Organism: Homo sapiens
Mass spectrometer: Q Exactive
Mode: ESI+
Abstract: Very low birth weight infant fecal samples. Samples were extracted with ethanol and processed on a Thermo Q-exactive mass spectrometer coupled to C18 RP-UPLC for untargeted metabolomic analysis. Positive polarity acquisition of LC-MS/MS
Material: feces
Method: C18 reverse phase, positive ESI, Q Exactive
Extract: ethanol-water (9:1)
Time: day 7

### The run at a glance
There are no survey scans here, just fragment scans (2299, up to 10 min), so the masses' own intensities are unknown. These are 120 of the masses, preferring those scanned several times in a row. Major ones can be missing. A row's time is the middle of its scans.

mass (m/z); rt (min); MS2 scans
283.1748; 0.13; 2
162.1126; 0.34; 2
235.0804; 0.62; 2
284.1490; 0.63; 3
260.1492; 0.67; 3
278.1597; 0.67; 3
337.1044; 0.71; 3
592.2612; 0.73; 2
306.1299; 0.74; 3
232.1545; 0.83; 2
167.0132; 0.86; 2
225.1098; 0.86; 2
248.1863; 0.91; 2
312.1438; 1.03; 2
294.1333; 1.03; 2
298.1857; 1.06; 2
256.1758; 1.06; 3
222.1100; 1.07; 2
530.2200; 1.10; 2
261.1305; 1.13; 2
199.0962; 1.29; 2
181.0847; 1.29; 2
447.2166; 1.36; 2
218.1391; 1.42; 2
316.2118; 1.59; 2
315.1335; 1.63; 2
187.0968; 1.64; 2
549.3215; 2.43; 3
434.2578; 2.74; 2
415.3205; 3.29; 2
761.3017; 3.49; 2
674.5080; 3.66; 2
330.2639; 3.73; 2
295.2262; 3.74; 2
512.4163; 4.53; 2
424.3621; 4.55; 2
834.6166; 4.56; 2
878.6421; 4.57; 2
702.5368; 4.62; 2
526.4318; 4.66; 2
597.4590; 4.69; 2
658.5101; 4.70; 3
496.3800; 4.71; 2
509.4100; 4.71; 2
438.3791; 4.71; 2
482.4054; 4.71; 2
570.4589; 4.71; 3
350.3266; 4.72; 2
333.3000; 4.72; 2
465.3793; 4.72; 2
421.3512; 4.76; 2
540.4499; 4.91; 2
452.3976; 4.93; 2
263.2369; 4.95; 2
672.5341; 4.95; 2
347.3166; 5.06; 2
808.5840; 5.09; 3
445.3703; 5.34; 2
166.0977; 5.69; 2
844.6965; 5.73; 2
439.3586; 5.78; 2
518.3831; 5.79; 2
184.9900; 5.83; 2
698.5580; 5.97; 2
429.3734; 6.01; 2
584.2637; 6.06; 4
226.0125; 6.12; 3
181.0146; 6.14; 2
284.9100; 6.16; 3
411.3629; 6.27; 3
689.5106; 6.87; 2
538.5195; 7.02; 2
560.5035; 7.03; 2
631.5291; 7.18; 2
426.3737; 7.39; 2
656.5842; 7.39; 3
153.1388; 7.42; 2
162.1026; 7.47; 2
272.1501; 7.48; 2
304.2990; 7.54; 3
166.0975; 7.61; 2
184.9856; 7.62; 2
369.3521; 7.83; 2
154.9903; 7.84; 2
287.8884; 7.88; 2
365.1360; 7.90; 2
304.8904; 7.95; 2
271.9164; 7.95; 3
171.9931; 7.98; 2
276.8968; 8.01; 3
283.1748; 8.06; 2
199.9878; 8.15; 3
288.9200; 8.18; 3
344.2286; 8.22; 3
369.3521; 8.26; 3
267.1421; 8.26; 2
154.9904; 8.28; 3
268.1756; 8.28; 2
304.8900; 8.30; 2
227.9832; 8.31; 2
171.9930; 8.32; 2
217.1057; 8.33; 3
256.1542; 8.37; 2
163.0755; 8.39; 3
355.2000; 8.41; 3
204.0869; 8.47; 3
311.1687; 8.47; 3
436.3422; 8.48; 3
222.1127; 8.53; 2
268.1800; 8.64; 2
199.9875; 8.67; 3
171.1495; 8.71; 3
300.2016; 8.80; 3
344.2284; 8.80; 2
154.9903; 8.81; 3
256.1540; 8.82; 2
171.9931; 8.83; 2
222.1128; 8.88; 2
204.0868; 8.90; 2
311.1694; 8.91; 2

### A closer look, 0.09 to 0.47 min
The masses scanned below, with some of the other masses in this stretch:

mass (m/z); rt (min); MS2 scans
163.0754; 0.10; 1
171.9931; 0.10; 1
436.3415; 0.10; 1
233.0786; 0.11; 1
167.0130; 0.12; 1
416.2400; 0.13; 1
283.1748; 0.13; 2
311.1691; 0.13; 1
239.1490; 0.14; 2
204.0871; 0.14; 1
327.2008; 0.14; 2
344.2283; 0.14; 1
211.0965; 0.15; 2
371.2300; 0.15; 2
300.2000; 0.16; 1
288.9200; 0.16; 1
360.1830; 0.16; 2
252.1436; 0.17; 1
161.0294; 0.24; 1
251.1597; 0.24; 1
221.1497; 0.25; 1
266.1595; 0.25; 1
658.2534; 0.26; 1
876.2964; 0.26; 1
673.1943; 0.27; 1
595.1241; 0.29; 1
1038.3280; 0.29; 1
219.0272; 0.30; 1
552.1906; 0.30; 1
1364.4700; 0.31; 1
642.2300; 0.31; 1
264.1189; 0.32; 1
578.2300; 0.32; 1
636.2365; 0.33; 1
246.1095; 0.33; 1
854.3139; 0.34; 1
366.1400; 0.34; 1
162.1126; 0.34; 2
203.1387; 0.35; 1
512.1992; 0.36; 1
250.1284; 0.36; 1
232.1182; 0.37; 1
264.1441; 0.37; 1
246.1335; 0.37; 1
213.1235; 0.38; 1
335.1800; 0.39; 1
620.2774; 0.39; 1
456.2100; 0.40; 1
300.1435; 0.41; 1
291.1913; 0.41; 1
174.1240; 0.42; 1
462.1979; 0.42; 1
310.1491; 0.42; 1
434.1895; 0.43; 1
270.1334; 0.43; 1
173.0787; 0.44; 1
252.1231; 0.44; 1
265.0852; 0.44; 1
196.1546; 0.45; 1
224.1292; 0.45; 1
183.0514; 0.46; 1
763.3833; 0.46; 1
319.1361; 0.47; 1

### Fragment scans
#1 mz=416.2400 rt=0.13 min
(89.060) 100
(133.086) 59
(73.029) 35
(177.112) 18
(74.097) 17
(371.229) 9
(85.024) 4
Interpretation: By mass alone: 89.060 C4H9O2+, 74.097 C4H12N+, 73.029 C3H5O2+. Formula candidates: C19H34N3O7+ 0.30. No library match.

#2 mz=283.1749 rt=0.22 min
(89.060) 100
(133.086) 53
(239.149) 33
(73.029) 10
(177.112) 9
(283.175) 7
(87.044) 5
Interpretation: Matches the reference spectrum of Hexaethylene glycol. Formula C12H26O7, ion [M+H]+, structure OCCOCCOCCOCCOCCOCCO. Belongs to Organooxygen compounds.
Peaks: m/z 283.175 C12H27O7+ (precursor); m/z 239.149 C10H23O6+ (loss of C2H4O); m/z 177.112 C8H17O4+; m/z 133.086 C6H13O3+; m/z 89.060 C4H9O2+; m/z 87.044 C4H7O2+

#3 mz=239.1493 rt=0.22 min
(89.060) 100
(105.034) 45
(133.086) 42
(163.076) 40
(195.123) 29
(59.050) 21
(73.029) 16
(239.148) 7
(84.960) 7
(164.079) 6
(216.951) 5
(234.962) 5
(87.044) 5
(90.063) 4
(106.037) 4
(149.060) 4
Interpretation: The ion is C10H23O6+. (p = 1.00). Class: Organooxygen compounds. May be an in-source fragment.
Peaks: m/z 239.148 C10H23O6+ (precursor); m/z 195.123 C8H19O5+ (loss of C2H4O); m/z 133.086 C6H13O3+; m/z 105.034 C7H5O+; m/z 89.060 C4H9O2+; m/z 87.044 C4H7O2+; m/z 73.029 C3H5O2+; m/z 59.050 C3H7O+

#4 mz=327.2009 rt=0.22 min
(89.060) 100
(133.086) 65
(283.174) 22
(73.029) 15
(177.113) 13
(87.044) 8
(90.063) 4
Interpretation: Tentatively heptaethylene glycol, OCCOCCOCCOCCOCCOCCOCCO (C14H30O8, [M+H]+). (p = 0.59). Class: Organooxygen compounds.
Possible structures for C14H30O8 [M+H]+ (probability): heptaethylene glycol, OCCOCCOCCOCCOCCOCCOCCO: 0.59; something else: 0.41
Peaks: m/z 283.174 C12H27O7+ (loss of C2H4O); m/z 177.113 C8H17O4+; m/z 133.086 C6H13O3+; m/z 89.060 C4H9O2+; m/z 87.044 C4H7O2+; m/z 73.029 C3H5O2+

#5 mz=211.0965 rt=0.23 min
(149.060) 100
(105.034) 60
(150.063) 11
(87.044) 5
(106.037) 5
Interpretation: [M+H]+ of C11H14O4; a weak lead is 2-(2-Hydroxyethoxy)ethyl benzoate, O=C(OCCOCCO)c1ccccc1 or something close to it. (p = 0.52). Class: Benzene and substituted derivatives.
Possible structures for C11H14O4 [M+H]+ (probability): 2-(2-Hydroxyethoxy)ethyl benzoate, O=C(OCCOCCO)c1ccccc1: 0.44; something else: 0.56
Peaks: m/z 149.060 C9H9O2+ (loss of C2H6O2); m/z 105.034 C7H5O+; m/z 87.044 C4H7O2+

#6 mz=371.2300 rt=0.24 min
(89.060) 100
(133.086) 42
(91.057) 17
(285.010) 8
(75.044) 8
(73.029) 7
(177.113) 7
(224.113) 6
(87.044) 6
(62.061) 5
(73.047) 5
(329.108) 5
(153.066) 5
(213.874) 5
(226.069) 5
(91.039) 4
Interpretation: [M+H]+ of C16H34O9, probably Octaethylene glycol, OCCOCCOCCOCCOCCOCCOCCOCCO. (p = 0.87). Class: Organooxygen compounds.
Possible structures for C16H34O9 [M+H]+ (probability): Octaethylene glycol, OCCOCCOCCOCCOCCOCCOCCOCCO: 0.87; something else: 0.13
Peaks: m/z 177.113 C8H17O4+; m/z 133.086 C6H13O3+; m/z 91.039 C3H7O3+; m/z 89.060 C4H9O2+; m/z 87.044 C4H7O2+; m/z 75.044 C3H7O2+; m/z 73.029 C3H5O2+

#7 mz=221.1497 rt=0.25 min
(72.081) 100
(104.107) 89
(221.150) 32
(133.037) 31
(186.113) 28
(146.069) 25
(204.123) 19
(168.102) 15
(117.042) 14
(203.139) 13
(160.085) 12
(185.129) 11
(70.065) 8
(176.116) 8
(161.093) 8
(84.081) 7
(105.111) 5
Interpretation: Likely formula C9H20N2O4 ([M+H]+, ion C9H21N2O4+). (p = 0.86).
Possible structures for C9H20N2O4 [M+H]+ (probability): NCCCCNCC(=O)C(O)C(O)CO (in silico): 0.13; NCCCCNCC1(O)OCC(O)C1O (in silico): 0.03; something else: 0.84
Peaks: m/z 221.150 C9H21N2O4+ (precursor); m/z 204.123 C9H18NO4+ (loss of NH3); m/z 203.139 C9H19N2O3+ (loss of H2O); m/z 186.113 C9H16NO3+ (loss of H2O + NH3); m/z 185.129 C9H17N2O2+ (loss of 2 H2O); m/z 168.102 C9H14NO2+ (loss of 2 H2O + NH3); m/z 161.093 C6H13N2O3+ (loss of C3H8O); m/z 104.107 C5H14NO+; m/z 84.081 C5H10N+; m/z 72.081 C4H10N+; m/z 70.065 C4H8N+

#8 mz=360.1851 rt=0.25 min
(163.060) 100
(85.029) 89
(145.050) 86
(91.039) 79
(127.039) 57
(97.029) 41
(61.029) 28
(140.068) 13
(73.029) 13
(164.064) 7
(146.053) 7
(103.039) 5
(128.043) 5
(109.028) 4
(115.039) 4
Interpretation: Likely formula C13H26O10 ([M+NH4]+, ion C13H30NO10+). This scan alone may not settle the call. (p = 0.73).
Peaks: m/z 163.060 C6H11O5+; m/z 145.050 C6H9O4+; m/z 127.039 C6H7O3+; m/z 115.039 C5H7O3+; m/z 109.028 C6H5O2+; m/z 103.039 C4H7O3+; m/z 97.029 C5H5O2+; m/z 91.039 C3H7O3+; m/z 85.029 C4H5O2+; m/z 73.029 C3H5O2+; m/z 61.029 C2H5O2+

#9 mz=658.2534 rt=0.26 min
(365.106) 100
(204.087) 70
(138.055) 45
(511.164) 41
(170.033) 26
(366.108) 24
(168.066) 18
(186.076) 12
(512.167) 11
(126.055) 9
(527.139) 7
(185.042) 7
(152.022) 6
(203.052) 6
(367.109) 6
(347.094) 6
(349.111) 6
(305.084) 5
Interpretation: The ion is C26H44NO18+. (p = 0.99). Class: Organooxygen compounds.
Peaks: m/z 527.139 C23H27O14+; m/z 511.164 C20H31O15+; m/z 349.111 C14H21O10+; m/z 204.087 C8H14NO5+; m/z 186.076 C8H12NO4+; m/z 168.066 C8H10NO3+; m/z 138.055 C7H8NO2+; m/z 126.055 C6H8NO2+

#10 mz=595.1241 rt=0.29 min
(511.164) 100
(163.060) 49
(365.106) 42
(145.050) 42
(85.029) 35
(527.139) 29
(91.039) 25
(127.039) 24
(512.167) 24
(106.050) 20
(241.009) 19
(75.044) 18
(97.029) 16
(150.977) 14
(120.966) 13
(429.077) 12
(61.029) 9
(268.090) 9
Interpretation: By mass alone: 106.050 C3H8NO3+, 91.039 C3H7O3+, 85.029 C4H5O2+, 75.044 C3H7O2+, 61.029 C2H5O2+. No confident formula. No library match.

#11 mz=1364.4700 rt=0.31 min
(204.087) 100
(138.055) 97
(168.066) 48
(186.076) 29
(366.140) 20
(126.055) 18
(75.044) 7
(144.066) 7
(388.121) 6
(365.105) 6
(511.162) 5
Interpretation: By mass alone: 144.066 C6H10NO3+, 75.044 C3H7O2+. No confident formula. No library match.

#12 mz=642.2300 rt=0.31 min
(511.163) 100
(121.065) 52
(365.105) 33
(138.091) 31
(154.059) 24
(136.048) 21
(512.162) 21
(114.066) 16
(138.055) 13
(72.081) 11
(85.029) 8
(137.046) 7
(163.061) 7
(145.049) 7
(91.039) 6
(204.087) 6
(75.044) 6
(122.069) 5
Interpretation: By mass alone: 91.039 C3H7O3+, 85.029 C4H5O2+, 75.044 C3H7O2+, 72.081 C4H10N+. No confident formula. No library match.

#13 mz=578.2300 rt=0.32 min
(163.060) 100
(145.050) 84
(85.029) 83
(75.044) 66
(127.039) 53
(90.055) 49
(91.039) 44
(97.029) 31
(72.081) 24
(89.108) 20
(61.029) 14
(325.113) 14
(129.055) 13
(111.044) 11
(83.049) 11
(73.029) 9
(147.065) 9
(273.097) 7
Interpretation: Best ion formula, uncertain: C21H40NO17+. (p = 0.70).
Peaks: m/z 325.113 C12H21O10+; m/z 273.097 C12H17O7+; m/z 163.060 C6H11O5+; m/z 147.065 C6H11O4+; m/z 145.050 C6H9O4+; m/z 129.055 C6H9O3+; m/z 127.039 C6H7O3+; m/z 111.044 C6H7O2+; m/z 97.029 C5H5O2+; m/z 91.039 C3H7O3+; m/z 85.029 C4H5O2+; m/z 83.049 C5H7O+; m/z 75.044 C3H7O2+; m/z 73.029 C3H5O2+; m/z 61.029 C2H5O2+

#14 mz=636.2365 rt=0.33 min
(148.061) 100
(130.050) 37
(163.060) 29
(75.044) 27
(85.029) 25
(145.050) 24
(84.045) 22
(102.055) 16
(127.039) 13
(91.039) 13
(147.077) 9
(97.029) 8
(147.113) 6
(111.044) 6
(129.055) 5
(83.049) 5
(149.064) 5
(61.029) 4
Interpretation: By mass alone: 147.113 C6H15N2O2+, 147.077 C5H11N2O3+, 130.050 C5H8NO3+, 102.055 C4H8NO2+, 91.039 C3H7O3+, 85.029 C4H5O2+, 84.045 C4H6NO+, 75.044 C3H7O2+. Formula candidates: C24H38N5O15+ 0.20. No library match.

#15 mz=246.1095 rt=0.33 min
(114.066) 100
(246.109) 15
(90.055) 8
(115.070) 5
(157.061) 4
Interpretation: Likely formula C9H15N3O5 ([M+H]+, ion C9H16N3O5+). (p = 0.87).
Peaks: m/z 246.109 C9H16N3O5+ (precursor); m/z 157.061 C6H9N2O3+ (loss of C3H7NO2); m/z 114.066 C4H8N3O+; m/z 90.055 C3H8NO2+

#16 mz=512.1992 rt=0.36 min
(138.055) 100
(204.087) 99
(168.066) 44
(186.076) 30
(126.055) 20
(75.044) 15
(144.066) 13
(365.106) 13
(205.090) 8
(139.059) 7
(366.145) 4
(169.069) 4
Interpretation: [M+H-H2O]+ of C20H35NO15; a weak lead is globo-H, CC(=O)NC1C(O)OC(CO)C(O)C1OC1OC(CO)C(O)C(O)C1OC1OC(C)C(O)C(O)C1O or something close to it. (p = 0.52). Class: Organooxygen compounds.
Possible structures for C20H35NO15 [M+H-H2O]+ (probability): globo-H, CC(=O)NC1C(O)OC(CO)C(O)C1OC1OC(CO)C(O)C(O)C1OC1OC(C)C(O)C(O)C1O: 0.26; Glycan Le-X Trisaccharide, CC(=O)NC1C(O)OC(CO)C(OC2OC(CO)C(O)C(O)C2O)C1OC1OC(C)C(O)C(O)C1O: 0.08; Glycan Le-A Trisaccharide, CC(=O)NC1C(O)OC(CO)C(OC2OC(C)C(O)C(O)C2O)C1OC1OC(CO)C(O)C(O)C1O: 0.06; something else: 0.60
Peaks: m/z 204.087 C8H14NO5+; m/z 186.076 C8H12NO4+; m/z 168.066 C8H10NO3+; m/z 144.066 C6H10NO3+; m/z 138.055 C7H8NO2+; m/z 126.055 C6H8NO2+; m/z 75.044 C3H7O2+

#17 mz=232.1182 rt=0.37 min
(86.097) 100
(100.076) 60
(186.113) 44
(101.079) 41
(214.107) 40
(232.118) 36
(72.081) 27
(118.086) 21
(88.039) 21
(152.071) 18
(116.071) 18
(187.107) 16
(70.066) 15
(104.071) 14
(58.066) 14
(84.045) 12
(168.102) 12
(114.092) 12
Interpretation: The ion is C10H18NO5+. (p = 0.99). Class: Carboxylic acids and derivatives.
Peaks: m/z 232.118 C10H18NO5+ (precursor); m/z 214.107 C10H16NO4+ (loss of H2O); m/z 186.113 C9H16NO3+ (loss of CH2O2); m/z 168.102 C9H14NO2+ (loss of CH2O2 + H2O); m/z 152.071 C8H10NO2+; m/z 118.086 C5H12NO2+; m/z 116.071 C5H10NO2+; m/z 114.092 C6H12NO+; m/z 104.071 C4H10NO2+; m/z 100.076 C5H10NO+; m/z 88.039 C3H6NO2+; m/z 86.097 C5H12N+; m/z 84.045 C4H6NO+; m/z 72.081 C4H10N+; m/z 70.066 C4H8N+; m/z 58.066 C3H8N+

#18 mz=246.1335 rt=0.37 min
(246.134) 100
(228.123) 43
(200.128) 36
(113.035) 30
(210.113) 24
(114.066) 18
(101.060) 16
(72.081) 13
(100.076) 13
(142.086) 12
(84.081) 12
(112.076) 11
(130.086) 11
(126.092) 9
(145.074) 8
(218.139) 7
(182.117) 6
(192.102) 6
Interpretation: The ion is C11H20NO5+. (p = 0.94).
Peaks: m/z 246.134 C11H20NO5+ (precursor); m/z 228.123 C11H18NO4+ (loss of H2O); m/z 218.139 C10H20NO4+ (loss of CO); m/z 210.113 C11H16NO3+ (loss of 2 H2O); m/z 200.128 C10H18NO3+ (loss of CH2O2); m/z 192.102 C11H14NO2+ (loss of 3 H2O); m/z 182.117 C10H16NO2+ (loss of CH2O2 + H2O); m/z 142.086 C7H12NO2+; m/z 130.086 C6H12NO2+; m/z 126.092 C7H12NO+; m/z 112.076 C6H10NO+; m/z 101.060 C5H9O2+; m/z 100.076 C5H10NO+; m/z 84.081 C5H10N+; m/z 72.081 C4H10N+

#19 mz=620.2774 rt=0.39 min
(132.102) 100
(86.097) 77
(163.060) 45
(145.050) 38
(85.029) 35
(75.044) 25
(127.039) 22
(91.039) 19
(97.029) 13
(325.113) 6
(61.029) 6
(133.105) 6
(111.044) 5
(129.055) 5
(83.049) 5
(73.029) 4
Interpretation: Best ion formula, uncertain: C24H46NO17+. Another ion of the same compound would help confirm this. (p = 0.73).
Peaks: m/z 325.113 C12H21O10+; m/z 163.060 C6H11O5+; m/z 145.050 C6H9O4+; m/z 132.102 C6H14NO2+; m/z 129.055 C6H9O3+; m/z 127.039 C6H7O3+; m/z 111.044 C6H7O2+; m/z 97.029 C5H5O2+; m/z 91.039 C3H7O3+; m/z 86.097 C5H12N+; m/z 85.029 C4H5O2+; m/z 83.049 C5H7O+; m/z 75.044 C3H7O2+; m/z 73.029 C3H5O2+; m/z 61.029 C2H5O2+

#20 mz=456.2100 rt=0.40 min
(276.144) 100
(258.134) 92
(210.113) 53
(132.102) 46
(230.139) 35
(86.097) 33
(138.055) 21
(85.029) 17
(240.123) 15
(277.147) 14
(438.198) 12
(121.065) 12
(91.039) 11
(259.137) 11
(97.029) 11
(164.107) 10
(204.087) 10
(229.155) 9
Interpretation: Likely formula C18H33NO12 ([M+H]+, ion C18H34NO12+). (p = 0.95).
Possible structures for C18H33NO12 [M+H]+ (probability): CC(C)CC(NCC1(O)OCC(O)C(OC2OC(CO)C(O)C(O)C2O)C1O)C(=O)O: 0.23; CC(C)CC(NCC1(O)OC(CO)C(OC2OC(CO)C(O)C(O)C2O)C1O)C(=O)O: 0.13; something else: 0.64
Peaks: m/z 438.198 C18H32NO11+ (loss of H2O); m/z 276.144 C12H22NO6+; m/z 258.134 C12H20NO5+; m/z 240.123 C12H18NO4+; m/z 230.139 C11H20NO4+; m/z 210.113 C11H16NO3+; m/z 204.087 C8H14NO5+; m/z 164.107 C10H14NO+; m/z 138.055 C7H8NO2+; m/z 132.102 C6H14NO2+; m/z 121.065 C8H9O+; m/z 97.029 C5H5O2+; m/z 91.039 C3H7O3+; m/z 86.097 C5H12N+; m/z 85.029 C4H5O2+

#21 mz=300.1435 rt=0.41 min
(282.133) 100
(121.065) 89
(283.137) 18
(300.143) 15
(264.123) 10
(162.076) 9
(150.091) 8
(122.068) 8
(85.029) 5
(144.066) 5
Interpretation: Likely formula C14H21NO6 ([M+H]+, ion C14H22NO6+). (p = 0.99).
Possible structures for C14H21NO6 [M+H]+ (probability): Oc1ccc(CCNCC2(O)OCC(O)C(O)C2O)cc1 (in silico): 0.06; OCC1OC(O)(CNCCc2ccc(O)cc2)C(O)C1O (in silico): 0.05; something else: 0.89
Peaks: m/z 300.143 C14H22NO6+ (precursor); m/z 282.133 C14H20NO5+ (loss of H2O); m/z 264.123 C14H18NO4+ (loss of 2 H2O); m/z 162.076 C6H12NO4+; m/z 150.091 C9H12NO+; m/z 144.066 C6H10NO3+; m/z 121.065 C8H9O+; m/z 85.029 C4H5O2+

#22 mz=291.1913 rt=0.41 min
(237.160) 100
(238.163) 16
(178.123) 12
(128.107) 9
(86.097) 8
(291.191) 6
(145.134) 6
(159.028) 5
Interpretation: Likely formula C13H26N2O5 ([M+H]+, ion C13H27N2O5+). (p = 0.96).
Peaks: m/z 291.191 C13H27N2O5+ (precursor); m/z 237.160 C13H21N2O2+ (loss of 3 H2O); m/z 178.123 C11H16NO+; m/z 145.134 C7H17N2O+; m/z 128.107 C7H14NO+; m/z 86.097 C5H12N+

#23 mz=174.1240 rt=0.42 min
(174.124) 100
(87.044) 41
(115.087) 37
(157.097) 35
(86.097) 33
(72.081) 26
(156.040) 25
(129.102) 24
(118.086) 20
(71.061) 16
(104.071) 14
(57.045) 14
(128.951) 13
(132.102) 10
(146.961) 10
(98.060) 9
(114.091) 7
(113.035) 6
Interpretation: Likely formula C7H15N3O2 ([M+H]+, ion C7H16N3O2+). (p = 0.92). Class: Carboxylic acids and derivatives.
Possible structures for C7H15N3O2 [M+H]+ (probability): CN=C(NC)NCCCC(=O)O (in silico): 0.12; something else: 0.88
Peaks: m/z 174.124 C7H16N3O2+ (precursor); m/z 157.097 C7H13N2O2+ (loss of NH3); m/z 132.102 C6H14NO2+ (loss of CH2N2); m/z 129.102 C6H13N2O+ (loss of CH3NO); m/z 118.086 C5H12NO2+ (loss of C2H4N2); m/z 115.087 C5H11N2O+ (loss of C2H5NO); m/z 114.091 C6H12NO+ (loss of CH4N2O); m/z 104.071 C4H10NO2+ (loss of C3H6N2); m/z 98.060 C5H8NO+ (loss of C2H8N2O); m/z 87.044 C4H7O2+ (loss of C3H9N3); m/z 86.097 C5H12N+ (loss of C2H4N2O2); m/z 72.081 C4H10N+; m/z 71.061 C3H7N2+; m/z 57.045 C2H5N2+

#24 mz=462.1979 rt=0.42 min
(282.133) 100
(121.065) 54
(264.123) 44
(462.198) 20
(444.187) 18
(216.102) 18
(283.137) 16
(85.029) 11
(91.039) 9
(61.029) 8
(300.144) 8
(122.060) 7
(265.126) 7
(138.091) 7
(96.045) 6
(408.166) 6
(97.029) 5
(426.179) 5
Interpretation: Likely formula C20H31NO11 ([M+H]+, ion C20H32NO11+). (p = 0.97).
Possible structures for C20H31NO11 [M+H]+ (probability): OCC1OC(OC2C(O)COC(O)(CNCCc3ccc(O)cc3)C2O)C(O)C(O)C1O (in silico): 0.06; OCC1OC(OC2C(CO)OC(O)(CNCCc3ccc(O)cc3)C2O)C(O)C(O)C1O (in silico): 0.04; something else: 0.90
Peaks: m/z 462.198 C20H32NO11+ (precursor); m/z 444.187 C20H30NO10+ (loss of H2O); m/z 408.166 C20H26NO8+ (loss of 3 H2O); m/z 300.144 C14H22NO6+; m/z 282.133 C14H20NO5+; m/z 264.123 C14H18NO4+; m/z 216.102 C13H14NO2+; m/z 138.091 C8H12NO+; m/z 122.060 C7H8NO+; m/z 121.065 C8H9O+; m/z 97.029 C5H5O2+; m/z 96.045 C5H6NO+; m/z 91.039 C3H7O3+; m/z 85.029 C4H5O2+; m/z 61.029 C2H5O2+

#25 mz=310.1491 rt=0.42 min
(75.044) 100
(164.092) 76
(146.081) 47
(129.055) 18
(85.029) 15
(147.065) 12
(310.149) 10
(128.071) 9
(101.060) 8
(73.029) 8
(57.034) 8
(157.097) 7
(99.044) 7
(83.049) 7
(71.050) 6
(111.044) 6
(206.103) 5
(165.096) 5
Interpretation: Best ion formula, uncertain: C12H24NO8+. (p = 0.77).
Peaks: m/z 310.149 C12H24NO8+ (precursor); m/z 206.103 C8H16NO5+; m/z 164.092 C6H14NO4+; m/z 147.065 C6H11O4+; m/z 146.081 C6H12NO3+; m/z 129.055 C6H9O3+; m/z 128.071 C6H10NO2+; m/z 111.044 C6H7O2+; m/z 101.060 C5H9O2+; m/z 99.044 C5H7O2+; m/z 85.029 C4H5O2+; m/z 83.049 C5H7O+; m/z 75.044 C3H7O2+; m/z 73.029 C3H5O2+; m/z 71.050 C4H7O+; m/z 57.034 C3H5O+

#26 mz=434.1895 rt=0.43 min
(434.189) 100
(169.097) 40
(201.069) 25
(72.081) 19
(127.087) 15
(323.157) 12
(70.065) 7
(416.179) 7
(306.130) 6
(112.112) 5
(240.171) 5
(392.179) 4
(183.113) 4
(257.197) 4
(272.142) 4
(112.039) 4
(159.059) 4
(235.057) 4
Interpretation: Likely formula C17H31N5O4S2 ([M+H]+, ion C17H32N5O4S2+). (p = 0.87). Class: Carboxylic acids and derivatives.
Peaks: m/z 434.189 C17H32N5O4S2+ (precursor); m/z 416.179 C17H30N5O3S2+ (loss of H2O); m/z 392.179 C15H30N5O3S2+ (loss of C2H2O); m/z 323.157 C12H27N4O2S2+; m/z 306.130 C12H24N3O2S2+; m/z 272.142 C12H22N3O2S+; m/z 257.197 C12H25N4O2+; m/z 240.171 C12H22N3O2+; m/z 183.113 C9H15N2O2+; m/z 169.097 C8H13N2O2+; m/z 159.059 C6H11N2OS+; m/z 127.087 C6H11N2O+; m/z 112.112 C7H14N+; m/z 112.039 C5H6NO2+; m/z 72.081 C4H10N+; m/z 70.065 C4H8N+

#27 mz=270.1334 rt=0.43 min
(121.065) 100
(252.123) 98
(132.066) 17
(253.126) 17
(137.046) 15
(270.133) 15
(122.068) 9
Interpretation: Likely formula C13H19NO5 ([M+H]+, ion C13H20NO5+). (p = 0.94). Class: Phenols.
Peaks: m/z 270.133 C13H20NO5+ (precursor); m/z 252.123 C13H18NO4+ (loss of H2O); m/z 132.066 C5H10NO3+; m/z 121.065 C8H9O+

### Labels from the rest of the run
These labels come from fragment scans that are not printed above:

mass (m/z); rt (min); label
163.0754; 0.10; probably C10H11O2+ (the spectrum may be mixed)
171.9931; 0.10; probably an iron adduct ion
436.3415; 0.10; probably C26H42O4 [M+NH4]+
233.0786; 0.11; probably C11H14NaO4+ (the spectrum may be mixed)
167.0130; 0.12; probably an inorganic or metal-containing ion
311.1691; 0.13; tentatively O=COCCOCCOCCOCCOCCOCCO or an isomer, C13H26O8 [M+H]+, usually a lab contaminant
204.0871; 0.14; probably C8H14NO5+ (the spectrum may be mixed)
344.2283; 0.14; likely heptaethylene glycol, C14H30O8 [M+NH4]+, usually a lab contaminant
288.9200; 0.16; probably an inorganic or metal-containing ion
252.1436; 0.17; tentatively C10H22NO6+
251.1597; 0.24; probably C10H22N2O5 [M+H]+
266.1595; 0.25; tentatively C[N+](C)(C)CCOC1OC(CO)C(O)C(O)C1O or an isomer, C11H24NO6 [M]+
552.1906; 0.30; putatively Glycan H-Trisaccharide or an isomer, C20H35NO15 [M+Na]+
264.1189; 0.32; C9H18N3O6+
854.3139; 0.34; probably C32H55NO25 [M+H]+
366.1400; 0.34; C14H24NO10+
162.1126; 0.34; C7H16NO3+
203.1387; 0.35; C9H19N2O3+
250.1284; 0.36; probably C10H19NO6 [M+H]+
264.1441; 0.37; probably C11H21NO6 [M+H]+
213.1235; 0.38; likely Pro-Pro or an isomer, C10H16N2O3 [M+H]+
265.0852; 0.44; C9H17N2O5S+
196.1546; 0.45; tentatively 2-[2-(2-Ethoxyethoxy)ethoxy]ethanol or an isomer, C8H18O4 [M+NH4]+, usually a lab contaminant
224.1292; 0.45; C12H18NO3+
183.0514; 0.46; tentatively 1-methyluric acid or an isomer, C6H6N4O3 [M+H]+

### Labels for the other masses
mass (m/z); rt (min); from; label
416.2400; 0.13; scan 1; unlabelled
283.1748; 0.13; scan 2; putatively Hexaethylene glycol, C12H26O7 [M+H]+, usually a lab contaminant
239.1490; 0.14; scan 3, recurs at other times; C10H23O6+ (perhaps background, or a peak's tail)
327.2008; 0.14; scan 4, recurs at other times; tentatively heptaethylene glycol, C14H30O8 [M+H]+, usually a lab contaminant (perhaps background, or a peak's tail)
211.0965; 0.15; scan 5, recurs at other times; tentatively 2-(2-Hydroxyethoxy)ethyl benzoate or an isomer, C11H14O4 [M+H]+, usually a lab contaminant (perhaps background, or a peak's tail)
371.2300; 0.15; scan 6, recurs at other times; likely Octaethylene glycol, C16H34O9 [M+H]+, usually a lab contaminant (perhaps background, or a peak's tail)
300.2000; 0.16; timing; probably [M+NH4]+ of the molecule that gives 283.1748 (putatively Hexaethylene glycol), usually a lab contaminant
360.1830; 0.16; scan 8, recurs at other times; probably C13H26O10 [M+NH4]+ (perhaps background, or a peak's tail)
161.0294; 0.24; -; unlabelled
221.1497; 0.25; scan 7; probably C9H20N2O4 [M+H]+
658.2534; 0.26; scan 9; C26H44NO18+
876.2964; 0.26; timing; probably [M+Na]+ of the molecule that gives 854.3139 (C32H55NO25)
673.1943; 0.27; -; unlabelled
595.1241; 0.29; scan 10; unlabelled
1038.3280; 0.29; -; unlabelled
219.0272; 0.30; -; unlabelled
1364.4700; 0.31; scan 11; unlabelled
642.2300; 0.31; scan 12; unlabelled
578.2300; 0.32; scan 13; tentatively C21H40NO17+
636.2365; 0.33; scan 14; unlabelled
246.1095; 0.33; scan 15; probably C9H15N3O5 [M+H]+
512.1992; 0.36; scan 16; tentatively globo-H or an isomer, C20H35NO15 [M+H-H2O]+
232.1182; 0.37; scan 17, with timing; probably [M+H-H2O]+ of the molecule that gives 250.1284 (C10H19NO6)
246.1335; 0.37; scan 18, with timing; probably [M+H-H2O]+ of the molecule that gives 264.1441 (C11H21NO6)
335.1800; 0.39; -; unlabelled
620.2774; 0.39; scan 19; tentatively C24H46NO17+
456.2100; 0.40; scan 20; probably C18H33NO12 [M+H]+
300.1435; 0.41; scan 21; probably C14H21NO6 [M+H]+
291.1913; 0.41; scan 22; probably C13H26N2O5 [M+H]+
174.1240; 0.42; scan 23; probably C7H15N3O2 [M+H]+
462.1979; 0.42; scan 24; probably C20H31NO11 [M+H]+
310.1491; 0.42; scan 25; tentatively C12H24NO8+
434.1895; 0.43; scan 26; probably C17H31N5O4S2 [M+H]+
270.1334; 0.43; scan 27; probably C13H19NO5 [M+H]+
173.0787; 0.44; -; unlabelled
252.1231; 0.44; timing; probably [M+H-H2O]+ of the molecule that gives 270.1334 (C13H19NO5)
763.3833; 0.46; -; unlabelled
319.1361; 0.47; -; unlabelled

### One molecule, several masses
- At 0.13 min, 2 masses probably come from one molecule, putatively Hexaethylene glycol (C12H26O7), usually a lab contaminant: 283.1748 [M+H]+ and 300.2000 [M+NH4]+.
- At 0.34 min, 2 masses probably come from one molecule, C32H55NO25: 854.3139 [M+H]+ and 876.2964 [M+Na]+.
- At 0.36 min, 2 masses probably come from one molecule, C10H19NO6: 250.1284 [M+H]+ and 232.1182 [M+H-H2O]+.
- At 0.37 min, 2 masses probably come from one molecule, C11H21NO6: 264.1441 [M+H]+ and 246.1335 [M+H-H2O]+.
- At 0.43 min, 2 masses probably come from one molecule, C13H19NO5: 270.1334 [M+H]+ and 252.1231 [M+H-H2O]+.